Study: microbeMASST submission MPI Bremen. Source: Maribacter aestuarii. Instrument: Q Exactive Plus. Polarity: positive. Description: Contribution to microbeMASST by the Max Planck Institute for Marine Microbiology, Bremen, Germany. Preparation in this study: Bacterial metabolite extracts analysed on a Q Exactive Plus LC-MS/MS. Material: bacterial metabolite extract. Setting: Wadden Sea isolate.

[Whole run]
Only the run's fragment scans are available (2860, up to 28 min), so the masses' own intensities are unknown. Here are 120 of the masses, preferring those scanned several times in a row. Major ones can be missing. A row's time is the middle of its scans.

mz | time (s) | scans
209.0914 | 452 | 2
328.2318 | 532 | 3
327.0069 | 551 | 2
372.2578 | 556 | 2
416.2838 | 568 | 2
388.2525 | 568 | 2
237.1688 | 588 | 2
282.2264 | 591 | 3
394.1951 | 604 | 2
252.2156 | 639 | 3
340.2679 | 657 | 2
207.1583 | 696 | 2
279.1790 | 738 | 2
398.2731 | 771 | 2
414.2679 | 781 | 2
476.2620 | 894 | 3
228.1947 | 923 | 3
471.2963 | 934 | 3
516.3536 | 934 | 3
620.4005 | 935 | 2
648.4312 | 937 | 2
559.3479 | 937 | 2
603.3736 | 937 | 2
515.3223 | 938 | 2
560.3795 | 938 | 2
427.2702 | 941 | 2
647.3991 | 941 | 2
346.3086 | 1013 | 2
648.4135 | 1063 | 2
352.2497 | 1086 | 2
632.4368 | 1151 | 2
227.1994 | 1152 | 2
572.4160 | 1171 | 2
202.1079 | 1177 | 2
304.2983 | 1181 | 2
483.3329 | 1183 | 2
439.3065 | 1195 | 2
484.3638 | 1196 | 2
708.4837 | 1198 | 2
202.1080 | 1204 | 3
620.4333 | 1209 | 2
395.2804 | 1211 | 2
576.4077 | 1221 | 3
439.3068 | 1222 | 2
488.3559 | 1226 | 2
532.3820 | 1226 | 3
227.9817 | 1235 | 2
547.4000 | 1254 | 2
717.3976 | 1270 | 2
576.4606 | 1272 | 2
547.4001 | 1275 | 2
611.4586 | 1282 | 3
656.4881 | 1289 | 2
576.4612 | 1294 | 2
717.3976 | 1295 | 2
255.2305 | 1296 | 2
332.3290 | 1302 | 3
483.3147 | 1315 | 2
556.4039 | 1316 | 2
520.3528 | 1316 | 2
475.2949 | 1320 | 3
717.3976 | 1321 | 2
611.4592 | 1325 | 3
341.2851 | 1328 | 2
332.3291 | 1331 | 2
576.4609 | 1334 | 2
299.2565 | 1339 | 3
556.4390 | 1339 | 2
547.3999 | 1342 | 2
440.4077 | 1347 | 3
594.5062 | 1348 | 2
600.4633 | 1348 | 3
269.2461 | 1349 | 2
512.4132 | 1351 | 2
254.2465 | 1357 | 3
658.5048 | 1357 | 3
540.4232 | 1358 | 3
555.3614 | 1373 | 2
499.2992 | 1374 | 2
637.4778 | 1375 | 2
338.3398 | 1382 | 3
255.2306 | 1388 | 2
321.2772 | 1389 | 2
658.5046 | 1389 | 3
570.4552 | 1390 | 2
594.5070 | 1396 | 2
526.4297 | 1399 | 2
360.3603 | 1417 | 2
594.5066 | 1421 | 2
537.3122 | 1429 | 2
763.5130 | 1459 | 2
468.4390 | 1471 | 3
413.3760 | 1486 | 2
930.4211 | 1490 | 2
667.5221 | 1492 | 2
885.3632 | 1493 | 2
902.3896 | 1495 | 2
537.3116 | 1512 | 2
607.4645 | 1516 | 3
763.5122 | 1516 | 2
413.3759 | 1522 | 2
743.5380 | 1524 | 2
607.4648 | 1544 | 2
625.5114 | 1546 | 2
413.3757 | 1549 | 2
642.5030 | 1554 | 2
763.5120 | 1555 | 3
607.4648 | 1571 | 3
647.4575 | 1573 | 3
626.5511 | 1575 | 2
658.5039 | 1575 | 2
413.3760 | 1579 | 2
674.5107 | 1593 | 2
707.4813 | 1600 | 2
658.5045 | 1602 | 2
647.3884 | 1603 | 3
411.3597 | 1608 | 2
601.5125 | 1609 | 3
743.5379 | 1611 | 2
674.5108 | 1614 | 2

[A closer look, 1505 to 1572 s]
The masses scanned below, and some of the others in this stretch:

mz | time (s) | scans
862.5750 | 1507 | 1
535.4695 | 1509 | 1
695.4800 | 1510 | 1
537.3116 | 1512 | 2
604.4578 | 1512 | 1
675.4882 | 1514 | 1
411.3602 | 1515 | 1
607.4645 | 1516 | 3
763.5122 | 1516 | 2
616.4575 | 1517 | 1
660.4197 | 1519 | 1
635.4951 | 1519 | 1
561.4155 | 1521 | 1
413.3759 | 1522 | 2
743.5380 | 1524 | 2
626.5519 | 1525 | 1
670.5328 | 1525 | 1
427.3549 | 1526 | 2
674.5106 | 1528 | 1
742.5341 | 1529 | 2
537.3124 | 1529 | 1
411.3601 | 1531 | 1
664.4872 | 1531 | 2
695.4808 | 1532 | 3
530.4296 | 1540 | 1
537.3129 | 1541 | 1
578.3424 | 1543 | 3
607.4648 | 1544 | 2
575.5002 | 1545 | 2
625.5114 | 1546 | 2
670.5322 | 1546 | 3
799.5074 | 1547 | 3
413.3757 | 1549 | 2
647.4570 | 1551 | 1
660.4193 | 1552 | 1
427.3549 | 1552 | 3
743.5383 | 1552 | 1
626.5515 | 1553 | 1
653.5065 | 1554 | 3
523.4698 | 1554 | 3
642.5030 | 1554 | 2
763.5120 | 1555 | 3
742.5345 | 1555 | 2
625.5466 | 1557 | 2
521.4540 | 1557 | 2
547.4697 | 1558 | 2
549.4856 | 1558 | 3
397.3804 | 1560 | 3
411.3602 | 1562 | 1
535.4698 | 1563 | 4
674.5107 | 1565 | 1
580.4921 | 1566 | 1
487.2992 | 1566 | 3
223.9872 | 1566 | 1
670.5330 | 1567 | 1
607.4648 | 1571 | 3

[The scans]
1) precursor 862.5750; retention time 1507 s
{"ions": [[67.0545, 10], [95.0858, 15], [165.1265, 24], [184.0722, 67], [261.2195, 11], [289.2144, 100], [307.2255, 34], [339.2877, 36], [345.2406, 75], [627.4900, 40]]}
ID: Low-mass fragments fit 95.0858 C7H11+, 67.0545 C5H7+.

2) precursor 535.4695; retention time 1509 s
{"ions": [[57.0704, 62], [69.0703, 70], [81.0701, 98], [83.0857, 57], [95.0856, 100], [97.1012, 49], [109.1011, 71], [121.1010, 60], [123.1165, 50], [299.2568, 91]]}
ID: The ion is C34H63O4+. Confidence 0.99. Class: Glycerolipids.
Assigned peaks:
- 299.2568 = C18H35O3+
- 121.1010 = C9H13+
- 109.1011 = C8H13+
- 97.1012 = C7H13+
- 95.0856 = C7H11+
- 83.0857 = C6H11+
- 81.0701 = C6H9+
- 69.0703 = C5H9+
- 57.0704 = C4H9+

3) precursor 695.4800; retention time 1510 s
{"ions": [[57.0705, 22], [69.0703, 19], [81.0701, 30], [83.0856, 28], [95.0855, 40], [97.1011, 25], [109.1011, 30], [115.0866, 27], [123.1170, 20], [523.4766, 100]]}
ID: Low-mass fragments fit 115.0866 C5H11N2O+, 109.1011 C8H13+, 97.1011 C7H13+, 95.0855 C7H11+, 83.0856 C6H11+, 81.0701 C6H9+, 69.0703 C5H9+.

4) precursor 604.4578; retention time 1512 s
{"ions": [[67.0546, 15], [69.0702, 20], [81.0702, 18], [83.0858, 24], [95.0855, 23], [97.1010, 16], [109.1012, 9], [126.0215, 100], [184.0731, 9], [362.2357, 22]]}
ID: Tentative composition C33H66NO6S+. Confidence 0.68.
Assigned peaks:
- 362.2357 = C18H36NO4S+
- 126.0215 = C2H8NO3S+
- 109.1012 = C8H13+
- 97.1010 = C7H13+
- 95.0855 = C7H11+
- 83.0858 = C6H11+
- 81.0702 = C6H9+
- 69.0702 = C5H9+
- 67.0546 = C5H7+

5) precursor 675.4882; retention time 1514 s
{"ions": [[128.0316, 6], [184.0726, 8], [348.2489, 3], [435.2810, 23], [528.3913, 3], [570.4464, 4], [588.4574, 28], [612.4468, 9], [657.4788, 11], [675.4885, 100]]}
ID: [M+Na]+ of C37H68N2O7; a weak lead is CC(C)CCCCCCCC=CCCC(=O)OC(CCCCCCCCCCCC(C)C)CC(=O)NCC(=O)NC(CO)C(=O)O or something close to it. Confidence 0.52. Class: Carboxylic acids and derivatives.
Assigned peaks:
- 675.4885 = C37H68N2NaO7+ precursor
- 657.4788 = C37H66N2NaO6+ (loss of H2O)
- 588.4574 = C34H63NNaO5+ (loss of C3H5NO2)
- 435.2810 = C22H40N2NaO5+
- 128.0316 = C3H7NNaO3+
Structure candidates for C37H68N2O7 [M+Na]+, most likely first:
- CC(C)CCCCCCCC=CCCC(=O)OC(CCCCCCCCCCCC(C)C)CC(=O)NCC(=O)NC(CO)C(=O)O (0.26)
- CCCCCC=CCCCCCCCC(=O)OC(CCCCCCCC)CCCCCCCC(=O)NCC(=O)NC(CO)C(=O)O (0.12)
- CCCCCC=CCCCCCCCC(=O)OC(CCCCCCC)CCCCCCCCC(=O)NCC(=O)NC(CO)C(=O)O (in silico) (0.04)
- something else (0.58)

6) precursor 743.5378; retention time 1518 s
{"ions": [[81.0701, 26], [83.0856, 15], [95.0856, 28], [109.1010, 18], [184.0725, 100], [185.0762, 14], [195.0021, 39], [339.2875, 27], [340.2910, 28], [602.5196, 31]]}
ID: The ion is C41H77NO8P+. Confidence 0.95. Class: Glycerophospholipids. What was isolated is the M+1 isotope of that ion.

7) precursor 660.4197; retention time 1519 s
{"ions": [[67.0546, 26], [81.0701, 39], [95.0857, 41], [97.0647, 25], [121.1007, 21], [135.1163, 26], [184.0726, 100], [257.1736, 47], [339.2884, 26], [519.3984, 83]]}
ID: Tentative composition C34H63NO9P+. Confidence 0.67.
Assigned peaks:
- 339.2884 = C21H39O3+
- 257.1736 = C14H25O4+
- 184.0726 = C5H15NO4P+
- 135.1163 = C10H15+
- 121.1007 = C9H13+
- 97.0647 = C6H9O+
- 95.0857 = C7H11+
- 81.0701 = C6H9+
- 67.0546 = C5H7+

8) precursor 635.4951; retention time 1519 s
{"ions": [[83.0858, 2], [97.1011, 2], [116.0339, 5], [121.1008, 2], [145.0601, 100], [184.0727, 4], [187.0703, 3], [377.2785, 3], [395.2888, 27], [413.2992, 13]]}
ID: Tentative composition C37H67N2O6+. Confidence 0.55.
Assigned peaks:
- 413.2992 = C22H41N2O5+
- 395.2888 = C22H39N2O4+
- 145.0601 = C5H9N2O3+
- 116.0339 = C4H6NO3+

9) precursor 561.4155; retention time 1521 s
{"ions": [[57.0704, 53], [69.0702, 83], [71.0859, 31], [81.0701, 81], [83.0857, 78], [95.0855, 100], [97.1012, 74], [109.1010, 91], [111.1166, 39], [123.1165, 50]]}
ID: Tentative composition C31H61O6S+. Another ion of the same compound would help confirm this. Confidence 0.76.
Assigned peaks:
- 111.1166 = C8H15+
- 109.1010 = C8H13+
- 97.1012 = C7H13+
- 95.0855 = C7H11+
- 83.0857 = C6H11+
- 81.0701 = C6H9+
- 71.0859 = C5H11+
- 69.0702 = C5H9+
- 57.0704 = C4H9+

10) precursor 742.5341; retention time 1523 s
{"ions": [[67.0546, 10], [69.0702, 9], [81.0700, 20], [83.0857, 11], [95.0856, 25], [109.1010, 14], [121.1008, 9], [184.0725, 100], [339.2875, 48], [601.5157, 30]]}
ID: The ion is C41H77NO8P+. Confidence 1.00. Class: Glycerophospholipids.
Assigned peaks:
- 184.0725 = C5H15NO4P+
- 121.1008 = C9H13+
- 109.1010 = C8H13+
- 95.0856 = C7H11+
- 83.0857 = C6H11+
- 81.0700 = C6H9+
- 69.0702 = C5H9+
- 67.0546 = C5H7+

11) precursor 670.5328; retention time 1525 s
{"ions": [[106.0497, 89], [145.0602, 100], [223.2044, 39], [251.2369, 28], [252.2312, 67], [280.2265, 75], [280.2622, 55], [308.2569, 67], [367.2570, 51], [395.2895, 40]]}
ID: Ion C37H72N3O7+, likely [M+NH4]+ of C37H68N2O7; structure open. Confidence 0.94. Class: Carboxylic acids and derivatives.
Assigned peaks:
- 395.2895 = C22H39N2O4+
- 280.2622 = C18H34NO+
- 280.2265 = C17H30NO2+
- 252.2312 = C16H30NO+
- 251.2369 = C17H31O+
- 145.0602 = C5H9N2O3+
- 106.0497 = C3H8NO3+

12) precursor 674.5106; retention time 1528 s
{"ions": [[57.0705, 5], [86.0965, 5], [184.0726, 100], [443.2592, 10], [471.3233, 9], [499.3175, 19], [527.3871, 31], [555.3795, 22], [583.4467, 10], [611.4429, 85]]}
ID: Precursor ion composition C37H73NO7P+; no structure assigned.
Assigned peaks:
- 611.4429 = C35H64O6P+
- 583.4467 = C34H64O5P+ (loss of C3H9NO2)
- 527.3871 = C30H56O5P+
- 471.3233 = C26H48O5P+
- 184.0726 = C5H15NO4P+
- 86.0965 = C5H12N+
- 57.0705 = C4H9+

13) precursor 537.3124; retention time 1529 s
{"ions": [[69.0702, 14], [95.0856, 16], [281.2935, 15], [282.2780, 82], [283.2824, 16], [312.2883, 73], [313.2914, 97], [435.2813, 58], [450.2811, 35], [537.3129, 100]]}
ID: The ion is C26H46N2NaO8+. Confidence 0.94.
Assigned peaks:
- 537.3129 = C26H46N2NaO8+ precursor
- 450.2811 = C23H41NNaO6+ (loss of C3H5NO2)
- 435.2813 = C22H40N2NaO5+
- 312.2883 = C19H38NO2+
- 282.2780 = C18H36NO+
- 95.0856 = C7H11+
- 69.0702 = C5H9+

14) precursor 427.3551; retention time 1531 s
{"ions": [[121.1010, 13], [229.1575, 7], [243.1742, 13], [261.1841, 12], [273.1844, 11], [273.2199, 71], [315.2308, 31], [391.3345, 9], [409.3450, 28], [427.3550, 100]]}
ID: The ion is C29H47O2+. Confidence 0.99.
Assigned peaks:
- 427.3550 = C29H47O2+ precursor
- 409.3450 = C29H45O+ (loss of H2O)
- 391.3345 = C29H43+ (loss of 2 H2O)
- 315.2308 = C21H31O2+
- 273.1844 = C18H25O2+
- 261.1841 = C17H25O2+
- 243.1742 = C17H23O+
- 229.1575 = C16H21O+
- 121.1010 = C9H13+

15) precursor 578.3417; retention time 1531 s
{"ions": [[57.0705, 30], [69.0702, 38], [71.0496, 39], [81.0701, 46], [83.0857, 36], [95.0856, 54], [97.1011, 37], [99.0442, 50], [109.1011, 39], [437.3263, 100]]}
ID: The ion is C28H53NO9P+. Confidence 0.98. Class: Glycerophospholipids.
Assigned peaks:
- 437.3263 = C26H45O5+
- 109.1011 = C8H13+
- 99.0442 = C5H7O2+
- 97.1011 = C7H13+
- 95.0856 = C7H11+
- 83.0857 = C6H11+
- 81.0701 = C6H9+
- 71.0496 = C4H7O+
- 69.0702 = C5H9+
- 57.0705 = C4H9+

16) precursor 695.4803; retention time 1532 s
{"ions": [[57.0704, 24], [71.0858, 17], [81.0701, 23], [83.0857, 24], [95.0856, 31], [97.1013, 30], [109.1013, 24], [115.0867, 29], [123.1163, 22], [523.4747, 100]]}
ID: Candidate ion formulas, none certain: C38H67N2O9+ 0.54. If C38H67N2O9+: assigned product ions: 115.0867 C5H11N2O+, 109.1013 C8H13+, 97.1013 C7H13+, 95.0856 C7H11+, 83.0857 C6H11+, 81.0701 C6H9+, 71.0858 C5H11+, 57.0704 C4H9+.

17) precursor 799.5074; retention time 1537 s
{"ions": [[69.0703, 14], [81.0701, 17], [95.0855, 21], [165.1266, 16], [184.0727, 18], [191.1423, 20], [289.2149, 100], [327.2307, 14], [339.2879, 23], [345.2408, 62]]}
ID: Low-mass fragments fit 95.0855 C7H11+, 81.0701 C6H9+, 69.0703 C5H9+.

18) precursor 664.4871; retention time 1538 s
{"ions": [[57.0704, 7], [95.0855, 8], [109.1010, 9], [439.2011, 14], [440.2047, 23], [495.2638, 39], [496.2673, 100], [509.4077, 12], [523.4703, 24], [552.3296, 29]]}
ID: The ion is C35H71NO8P+. Much of the strong signal is not assigned to this ion.

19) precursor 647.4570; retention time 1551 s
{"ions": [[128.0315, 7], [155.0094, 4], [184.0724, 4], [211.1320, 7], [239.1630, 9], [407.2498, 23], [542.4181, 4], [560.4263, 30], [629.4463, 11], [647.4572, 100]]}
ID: Ion C35H64N2NaO7+, likely [M+Na]+ of C35H64N2O7; structure open. Confidence 1.00. Class: Carboxylic acids and derivatives.
Assigned peaks:
- 647.4572 = C35H64N2NaO7+ precursor
- 560.4263 = C32H59NNaO5+ (loss of C3H5NO2)
- 407.2498 = C20H36N2NaO5+
- 239.1630 = C14H23O3+
- 211.1320 = C12H19O3+
- 128.0315 = C3H7NNaO3+
Structure candidates for C35H64N2O7 [M+Na]+, most likely first:
- CCCCCC=CCCCCCCCC(=O)OC(CCCCCCC)CCCCCCC(=O)NCC(=O)NC(CO)C(=O)O (0.09)
- CC(C)CCCCCCCC=CCCC(=O)OC(CCCCCCCCCC(C)C)CC(=O)NCC(=O)NC(CO)C(=O)O (in silico) (0.03)
- something else (0.88)

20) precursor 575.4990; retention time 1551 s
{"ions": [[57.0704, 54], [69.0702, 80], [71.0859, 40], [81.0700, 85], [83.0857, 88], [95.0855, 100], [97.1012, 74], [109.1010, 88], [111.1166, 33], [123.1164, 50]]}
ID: Ion C37H67O4+, likely [M+H-H2O]+ of C37H68O5; structure open. Confidence 0.76.
Assigned peaks:
- 111.1166 = C8H15+
- 109.1010 = C8H13+
- 97.1012 = C7H13+
- 95.0855 = C7H11+
- 83.0857 = C6H11+
- 81.0700 = C6H9+
- 71.0859 = C5H11+
- 69.0702 = C5H9+
- 57.0704 = C4H9+

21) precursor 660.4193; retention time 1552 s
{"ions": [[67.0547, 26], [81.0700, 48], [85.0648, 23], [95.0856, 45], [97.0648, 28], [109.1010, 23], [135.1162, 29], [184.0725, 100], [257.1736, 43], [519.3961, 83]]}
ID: Tentative composition C34H63NO9P+. Confidence 0.67.
Assigned peaks:
- 519.3961 = C32H56O3P+
- 257.1736 = C14H25O4+
- 184.0725 = C5H15NO4P+
- 135.1162 = C10H15+
- 109.1010 = C8H13+
- 97.0648 = C6H9O+
- 95.0856 = C7H11+
- 85.0648 = C5H9O+
- 81.0700 = C6H9+
- 67.0547 = C5H7+

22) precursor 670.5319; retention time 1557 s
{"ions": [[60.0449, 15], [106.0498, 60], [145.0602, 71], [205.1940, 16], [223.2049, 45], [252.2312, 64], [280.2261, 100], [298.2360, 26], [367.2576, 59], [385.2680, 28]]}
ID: Ion C37H72N3O7+, likely [M+NH4]+ of C37H68N2O7; structure open. Confidence 0.96. Class: Carboxylic acids and derivatives.
Assigned peaks:
- 385.2680 = C20H37N2O5+
- 367.2576 = C20H35N2O4+
- 280.2261 = C17H30NO2+
- 252.2312 = C16H30NO+
- 223.2049 = C15H27O+
- 205.1940 = C15H25+
- 145.0602 = C5H9N2O3+
- 106.0498 = C3H8NO3+
- 60.0449 = C2H6NO+

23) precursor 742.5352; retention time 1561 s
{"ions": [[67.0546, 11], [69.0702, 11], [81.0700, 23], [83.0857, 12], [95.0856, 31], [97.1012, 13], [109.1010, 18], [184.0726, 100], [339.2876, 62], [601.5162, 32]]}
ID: The ion is C41H77NO8P+. Confidence 1.00. Class: Glycerophospholipids.
Assigned peaks:
- 184.0726 = C5H15NO4P+
- 109.1010 = C8H13+
- 97.1012 = C7H13+
- 95.0856 = C7H11+
- 83.0857 = C6H11+
- 81.0700 = C6H9+
- 69.0702 = C5H9+
- 67.0546 = C5H7+

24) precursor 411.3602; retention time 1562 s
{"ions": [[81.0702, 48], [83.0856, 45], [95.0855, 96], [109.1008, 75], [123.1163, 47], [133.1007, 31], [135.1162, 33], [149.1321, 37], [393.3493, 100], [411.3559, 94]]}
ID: Low-mass fragments fit 149.1321 C11H17+, 135.1162 C10H15+, 133.1007 C10H13+, 109.1008 C8H13+, 95.0855 C7H11+, 83.0856 C6H11+, 81.0702 C6H9+.

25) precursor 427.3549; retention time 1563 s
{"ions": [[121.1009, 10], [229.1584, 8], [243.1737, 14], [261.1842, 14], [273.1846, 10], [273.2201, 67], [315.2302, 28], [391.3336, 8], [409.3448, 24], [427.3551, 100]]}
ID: The ion is C29H47O2+. Confidence 0.99.
Assigned peaks:
- 427.3551 = C29H47O2+ precursor
- 409.3448 = C29H45O+ (loss of H2O)
- 273.2201 = C19H29O+
- 273.1846 = C18H25O2+
- 261.1842 = C17H25O2+
- 243.1737 = C17H23O+
- 229.1584 = C16H21O+
- 121.1009 = C9H13+

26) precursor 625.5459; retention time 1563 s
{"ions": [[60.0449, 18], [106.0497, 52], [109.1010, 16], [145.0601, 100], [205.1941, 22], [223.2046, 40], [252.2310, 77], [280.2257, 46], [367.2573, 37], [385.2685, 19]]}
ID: Ion C37H73N2O5+, likely [M+H]+ of C37H72N2O5; structure open. A better scan would help confirm this. Confidence 0.72.
Assigned peaks:
- 385.2685 = C20H37N2O5+
- 252.2310 = C16H30NO+
- 223.2046 = C15H27O+
- 205.1941 = C15H25+
- 145.0601 = C5H9N2O3+
- 109.1010 = C8H13+
- 106.0497 = C3H8NO3+
- 60.0449 = C2H6NO+
Structure candidates for C37H72N2O5 [M+H]+, most likely first:
- Ornithine-containing lipid, CC(C)CCCCCCCCCCCC(=O)OC(CCCCCCCCCCCC(C)C)CC(=O)NC(CCCN)C(=O)O (0.11)
- CCCCCCCCCCCCCCC(CC(=O)NC(CCCN)C(=O)O)OC(=O)CCCCCCCCCCCC(C)C (in silico) (0.04)
- something else (0.85)

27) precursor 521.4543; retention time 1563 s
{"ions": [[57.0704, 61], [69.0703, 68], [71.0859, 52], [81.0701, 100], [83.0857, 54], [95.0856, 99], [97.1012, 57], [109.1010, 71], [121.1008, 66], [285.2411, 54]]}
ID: Ion C33H61O4+, likely [M+H-H2O]+ of C33H62O5; structure open. Confidence 0.91. Class: Glycerolipids.
Assigned peaks:
- 121.1008 = C9H13+
- 109.1010 = C8H13+
- 97.1012 = C7H13+
- 95.0856 = C7H11+
- 83.0857 = C6H11+
- 81.0701 = C6H9+
- 71.0859 = C5H11+
- 69.0703 = C5H9+
- 57.0704 = C4H9+

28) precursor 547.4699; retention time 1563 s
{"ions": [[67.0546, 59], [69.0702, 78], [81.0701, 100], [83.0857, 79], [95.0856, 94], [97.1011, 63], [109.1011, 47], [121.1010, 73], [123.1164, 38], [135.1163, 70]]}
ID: Ion C35H63O4+, likely [M+H-H2O]+ of C35H64O5; structure open. Confidence 0.95. Class: Glycerolipids.
Assigned peaks:
- 135.1163 = C10H15+
- 121.1010 = C9H13+
- 109.1011 = C8H13+
- 97.1011 = C7H13+
- 95.0856 = C7H11+
- 83.0857 = C6H11+
- 81.0701 = C6H9+
- 69.0702 = C5H9+
- 67.0546 = C5H7+

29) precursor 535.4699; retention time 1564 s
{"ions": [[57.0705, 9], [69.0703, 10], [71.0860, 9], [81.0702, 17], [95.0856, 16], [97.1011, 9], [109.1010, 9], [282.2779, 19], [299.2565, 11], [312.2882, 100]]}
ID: The ion is C34H63O4+. A better scan would help confirm this. Much of the strong signal is not assigned to this ion.

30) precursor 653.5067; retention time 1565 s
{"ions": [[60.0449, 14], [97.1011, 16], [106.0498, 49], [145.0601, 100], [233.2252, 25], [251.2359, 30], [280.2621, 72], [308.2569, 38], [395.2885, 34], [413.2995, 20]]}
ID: [M+H]+ of C37H68N2O7; a weak lead is CCCCCC=CCCCCCCCC(=O)OC(CCCCCCCC)CCCCCCCC(=O)NCC(=O)NC(CO)C(=O)O or something close to it. Confidence 0.53. Class: Carboxylic acids and derivatives.
Assigned peaks:
- 413.2995 = C22H41N2O5+
- 251.2359 = C17H31O+
- 233.2252 = C17H29+
- 145.0601 = C5H9N2O3+
- 106.0498 = C3H8NO3+
- 97.1011 = C7H13+
- 60.0449 = C2H6NO+

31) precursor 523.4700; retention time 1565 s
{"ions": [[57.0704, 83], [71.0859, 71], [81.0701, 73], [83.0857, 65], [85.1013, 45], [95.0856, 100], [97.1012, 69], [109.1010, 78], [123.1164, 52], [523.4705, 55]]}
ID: Ion C33H63O4+, likely [M+H-H2O]+ of C33H64O5; structure open. Confidence 0.94. Class: Glycerolipids.
Assigned peaks:
- 523.4705 = C33H63O4+ precursor
- 109.1010 = C8H13+
- 97.1012 = C7H13+
- 95.0856 = C7H11+
- 85.1013 = C6H13+
- 83.0857 = C6H11+
- 81.0701 = C6H9+
- 71.0859 = C5H11+
- 57.0704 = C4H9+

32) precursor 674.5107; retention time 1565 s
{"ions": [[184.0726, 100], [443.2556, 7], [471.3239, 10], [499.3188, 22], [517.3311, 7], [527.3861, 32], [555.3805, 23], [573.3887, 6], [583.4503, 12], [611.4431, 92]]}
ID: Level 4: C37H73NO7P+.
Assigned peaks:
- 611.4431 = C35H64O6P+
- 527.3861 = C30H56O5P+
- 471.3239 = C26H48O5P+
- 184.0726 = C5H15NO4P+

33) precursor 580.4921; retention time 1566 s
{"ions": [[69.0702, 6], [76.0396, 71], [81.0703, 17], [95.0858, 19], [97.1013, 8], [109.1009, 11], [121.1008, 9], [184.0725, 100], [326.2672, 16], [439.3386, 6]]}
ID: Low-mass fragments fit 121.1008 C9H13+, 109.1009 C8H13+, 97.1013 C7H13+, 95.0858 C7H11+, 81.0703 C6H9+, 76.0396 C2H6NO2+, 69.0702 C5H9+.

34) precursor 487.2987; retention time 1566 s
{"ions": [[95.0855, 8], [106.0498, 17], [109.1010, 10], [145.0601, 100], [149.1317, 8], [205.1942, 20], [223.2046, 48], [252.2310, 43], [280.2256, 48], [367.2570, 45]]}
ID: Ion C24H43N2O8+, likely [M+H]+ of C24H42N2O8; structure open. Confidence 0.82.
Assigned peaks:
- 252.2310 = C16H30NO+
- 223.2046 = C15H27O+
- 205.1942 = C15H25+
- 149.1317 = C11H17+
- 145.0601 = C5H9N2O3+
- 109.1010 = C8H13+
- 106.0498 = C3H8NO3+
- 95.0855 = C7H11+

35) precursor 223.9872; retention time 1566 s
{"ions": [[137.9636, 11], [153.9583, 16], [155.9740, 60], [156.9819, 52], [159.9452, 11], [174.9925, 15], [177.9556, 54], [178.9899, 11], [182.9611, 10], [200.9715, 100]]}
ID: Likely inorganic or metal-containing ion. Confidence 0.80.

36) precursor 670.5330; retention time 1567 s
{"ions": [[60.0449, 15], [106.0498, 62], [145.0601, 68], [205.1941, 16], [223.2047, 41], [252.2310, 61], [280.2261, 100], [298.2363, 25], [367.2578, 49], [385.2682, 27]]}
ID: Ion C37H72N3O7+, likely [M+NH4]+ of C37H68N2O7; structure open. Confidence 0.96. Class: Carboxylic acids and derivatives.
Assigned peaks:
- 385.2682 = C20H37N2O5+
- 367.2578 = C20H35N2O4+
- 280.2261 = C17H30NO2+
- 252.2310 = C16H30NO+
- 223.2047 = C15H27O+
- 205.1941 = C15H25+
- 145.0601 = C5H9N2O3+
- 106.0498 = C3H8NO3+
- 60.0449 = C2H6NO+

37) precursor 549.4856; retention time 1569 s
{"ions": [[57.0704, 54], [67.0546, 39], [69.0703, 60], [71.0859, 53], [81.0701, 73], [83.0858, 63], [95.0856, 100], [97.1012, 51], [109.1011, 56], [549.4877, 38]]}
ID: The ion is C35H65O4+. Confidence 1.00. Class: Glycerolipids.
Assigned peaks:
- 549.4877 = C35H65O4+ precursor
- 109.1011 = C8H13+
- 97.1012 = C7H13+
- 95.0856 = C7H11+
- 83.0858 = C6H11+
- 81.0701 = C6H9+
- 71.0859 = C5H11+
- 69.0703 = C5H9+
- 67.0546 = C5H7+
- 57.0704 = C4H9+

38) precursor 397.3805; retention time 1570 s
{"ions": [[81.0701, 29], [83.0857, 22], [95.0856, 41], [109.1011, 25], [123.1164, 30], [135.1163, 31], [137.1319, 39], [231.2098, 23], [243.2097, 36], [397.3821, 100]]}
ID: The ion is C29H49+. Confidence 0.99. Class: Steroids and steroid derivatives.
Assigned peaks:
- 397.3821 = C29H49+ precursor
- 243.2097 = C18H27+
- 231.2098 = C17H27+
- 137.1319 = C10H17+
- 135.1163 = C10H15+
- 109.1011 = C8H13+
- 95.0856 = C7H11+
- 83.0857 = C6H11+
- 81.0701 = C6H9+

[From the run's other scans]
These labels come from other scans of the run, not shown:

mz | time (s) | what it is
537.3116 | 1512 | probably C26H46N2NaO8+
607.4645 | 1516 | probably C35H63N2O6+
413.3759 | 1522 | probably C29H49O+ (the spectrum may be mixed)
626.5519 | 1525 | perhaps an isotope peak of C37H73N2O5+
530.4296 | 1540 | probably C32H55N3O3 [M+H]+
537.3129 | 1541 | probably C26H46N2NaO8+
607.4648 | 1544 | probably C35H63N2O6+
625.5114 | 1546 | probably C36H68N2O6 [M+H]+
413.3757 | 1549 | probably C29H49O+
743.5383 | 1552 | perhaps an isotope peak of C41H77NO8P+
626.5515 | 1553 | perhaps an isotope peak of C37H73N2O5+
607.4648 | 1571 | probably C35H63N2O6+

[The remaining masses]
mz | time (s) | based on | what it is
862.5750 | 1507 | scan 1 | unlabelled
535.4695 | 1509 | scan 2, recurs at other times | C34H63O4+ (perhaps background, or a peak's tail)
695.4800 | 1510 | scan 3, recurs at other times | unlabelled (perhaps background, or a peak's tail)
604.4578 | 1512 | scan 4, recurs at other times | tentatively C33H66NO6S+ (perhaps background, or a peak's tail)
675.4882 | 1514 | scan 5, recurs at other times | tentatively CC(C)CCCCCCCC=CCCC(=O)OC(CCCCCCCCCCCC(C)C)CC(=O)NCC(=O)NC(CO)C(=O)O or an isomer, C37H68N2O7 [M+Na]+ (perhaps background, or a peak's tail)
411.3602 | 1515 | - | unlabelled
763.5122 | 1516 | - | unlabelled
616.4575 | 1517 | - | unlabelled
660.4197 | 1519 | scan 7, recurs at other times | tentatively C34H63NO9P+ (perhaps background, or a peak's tail)
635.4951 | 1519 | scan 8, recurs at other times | tentatively C37H67N2O6+ (perhaps background, or a peak's tail)
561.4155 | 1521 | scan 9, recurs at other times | tentatively C31H61O6S+ (perhaps background, or a peak's tail)
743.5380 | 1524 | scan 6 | perhaps an isotope peak of C41H77NO8P+
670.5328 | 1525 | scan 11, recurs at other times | probably C37H68N2O7 [M+NH4]+ (perhaps background, or a peak's tail)
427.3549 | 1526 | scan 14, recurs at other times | C29H47O2+ (perhaps background, or a peak's tail)
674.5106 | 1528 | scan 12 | C37H73NO7P+
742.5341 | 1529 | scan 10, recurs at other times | C41H77NO8P+ (perhaps background, or a peak's tail)
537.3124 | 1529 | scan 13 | C26H46N2NaO8+
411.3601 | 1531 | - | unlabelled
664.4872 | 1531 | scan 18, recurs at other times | probably C35H71NO8P+ (the spectrum may be mixed) (perhaps background, or a peak's tail)
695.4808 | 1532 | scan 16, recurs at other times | unlabelled (perhaps background, or a peak's tail)
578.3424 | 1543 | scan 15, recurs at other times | C28H53NO9P+ (perhaps background, or a peak's tail)
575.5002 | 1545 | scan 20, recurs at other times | probably C37H68O5 [M+H-H2O]+ (perhaps background, or a peak's tail)
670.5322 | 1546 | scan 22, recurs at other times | probably C37H68N2O7 [M+NH4]+ (perhaps background, or a peak's tail)
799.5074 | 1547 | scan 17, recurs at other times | unlabelled (perhaps background, or a peak's tail)
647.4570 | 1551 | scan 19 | probably C35H64N2O7 [M+Na]+
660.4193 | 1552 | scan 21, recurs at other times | tentatively C34H63NO9P+ (perhaps background, or a peak's tail)
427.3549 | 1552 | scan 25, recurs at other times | C29H47O2+ (perhaps background, or a peak's tail)
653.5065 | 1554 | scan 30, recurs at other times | tentatively CCCCCC=CCCCCCCCC(=O)OC(CCCCCCCC)CCCCCCCC(=O)NCC(=O)NC(CO)C(=O)O or an isomer, C37H68N2O7 [M+H]+ (perhaps background, or a peak's tail)
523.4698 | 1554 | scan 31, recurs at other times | probably C33H64O5 [M+H-H2O]+ (perhaps background, or a peak's tail)
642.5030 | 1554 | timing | probably [M+NH4]+ of the molecule that gives 647.4570 (C35H64N2O7)
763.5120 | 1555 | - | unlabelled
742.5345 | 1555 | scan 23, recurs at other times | C41H77NO8P+ (perhaps background, or a peak's tail)
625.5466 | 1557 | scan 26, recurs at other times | probably C37H72N2O5 [M+H]+ (perhaps background, or a peak's tail)
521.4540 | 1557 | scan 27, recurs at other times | probably C33H62O5 [M+H-H2O]+ (perhaps background, or a peak's tail)
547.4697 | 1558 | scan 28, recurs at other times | probably C35H64O5 [M+H-H2O]+ (perhaps background, or a peak's tail)
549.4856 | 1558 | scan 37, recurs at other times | C35H65O4+ (perhaps background, or a peak's tail)
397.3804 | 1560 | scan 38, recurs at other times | C29H49+ (perhaps background, or a peak's tail)
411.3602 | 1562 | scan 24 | unlabelled
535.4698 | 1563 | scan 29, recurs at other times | probably C34H63O4+ (the spectrum may be mixed) (perhaps background, or a peak's tail)
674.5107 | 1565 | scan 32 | C37H73NO7P+
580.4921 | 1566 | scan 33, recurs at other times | unlabelled (perhaps background, or a peak's tail)
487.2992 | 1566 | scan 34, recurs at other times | probably C24H42N2O8 [M+H]+ (perhaps background, or a peak's tail)
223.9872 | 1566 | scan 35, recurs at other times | probably an inorganic or metal-containing ion (perhaps background, or a peak's tail)
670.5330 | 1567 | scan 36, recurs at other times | probably C37H68N2O7 [M+NH4]+ (perhaps background, or a peak's tail)

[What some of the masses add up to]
- At 1551 s, 2 masses probably come from one molecule, C35H64N2O7: 647.4570 [M+Na]+ and 642.5030 [M+NH4]+.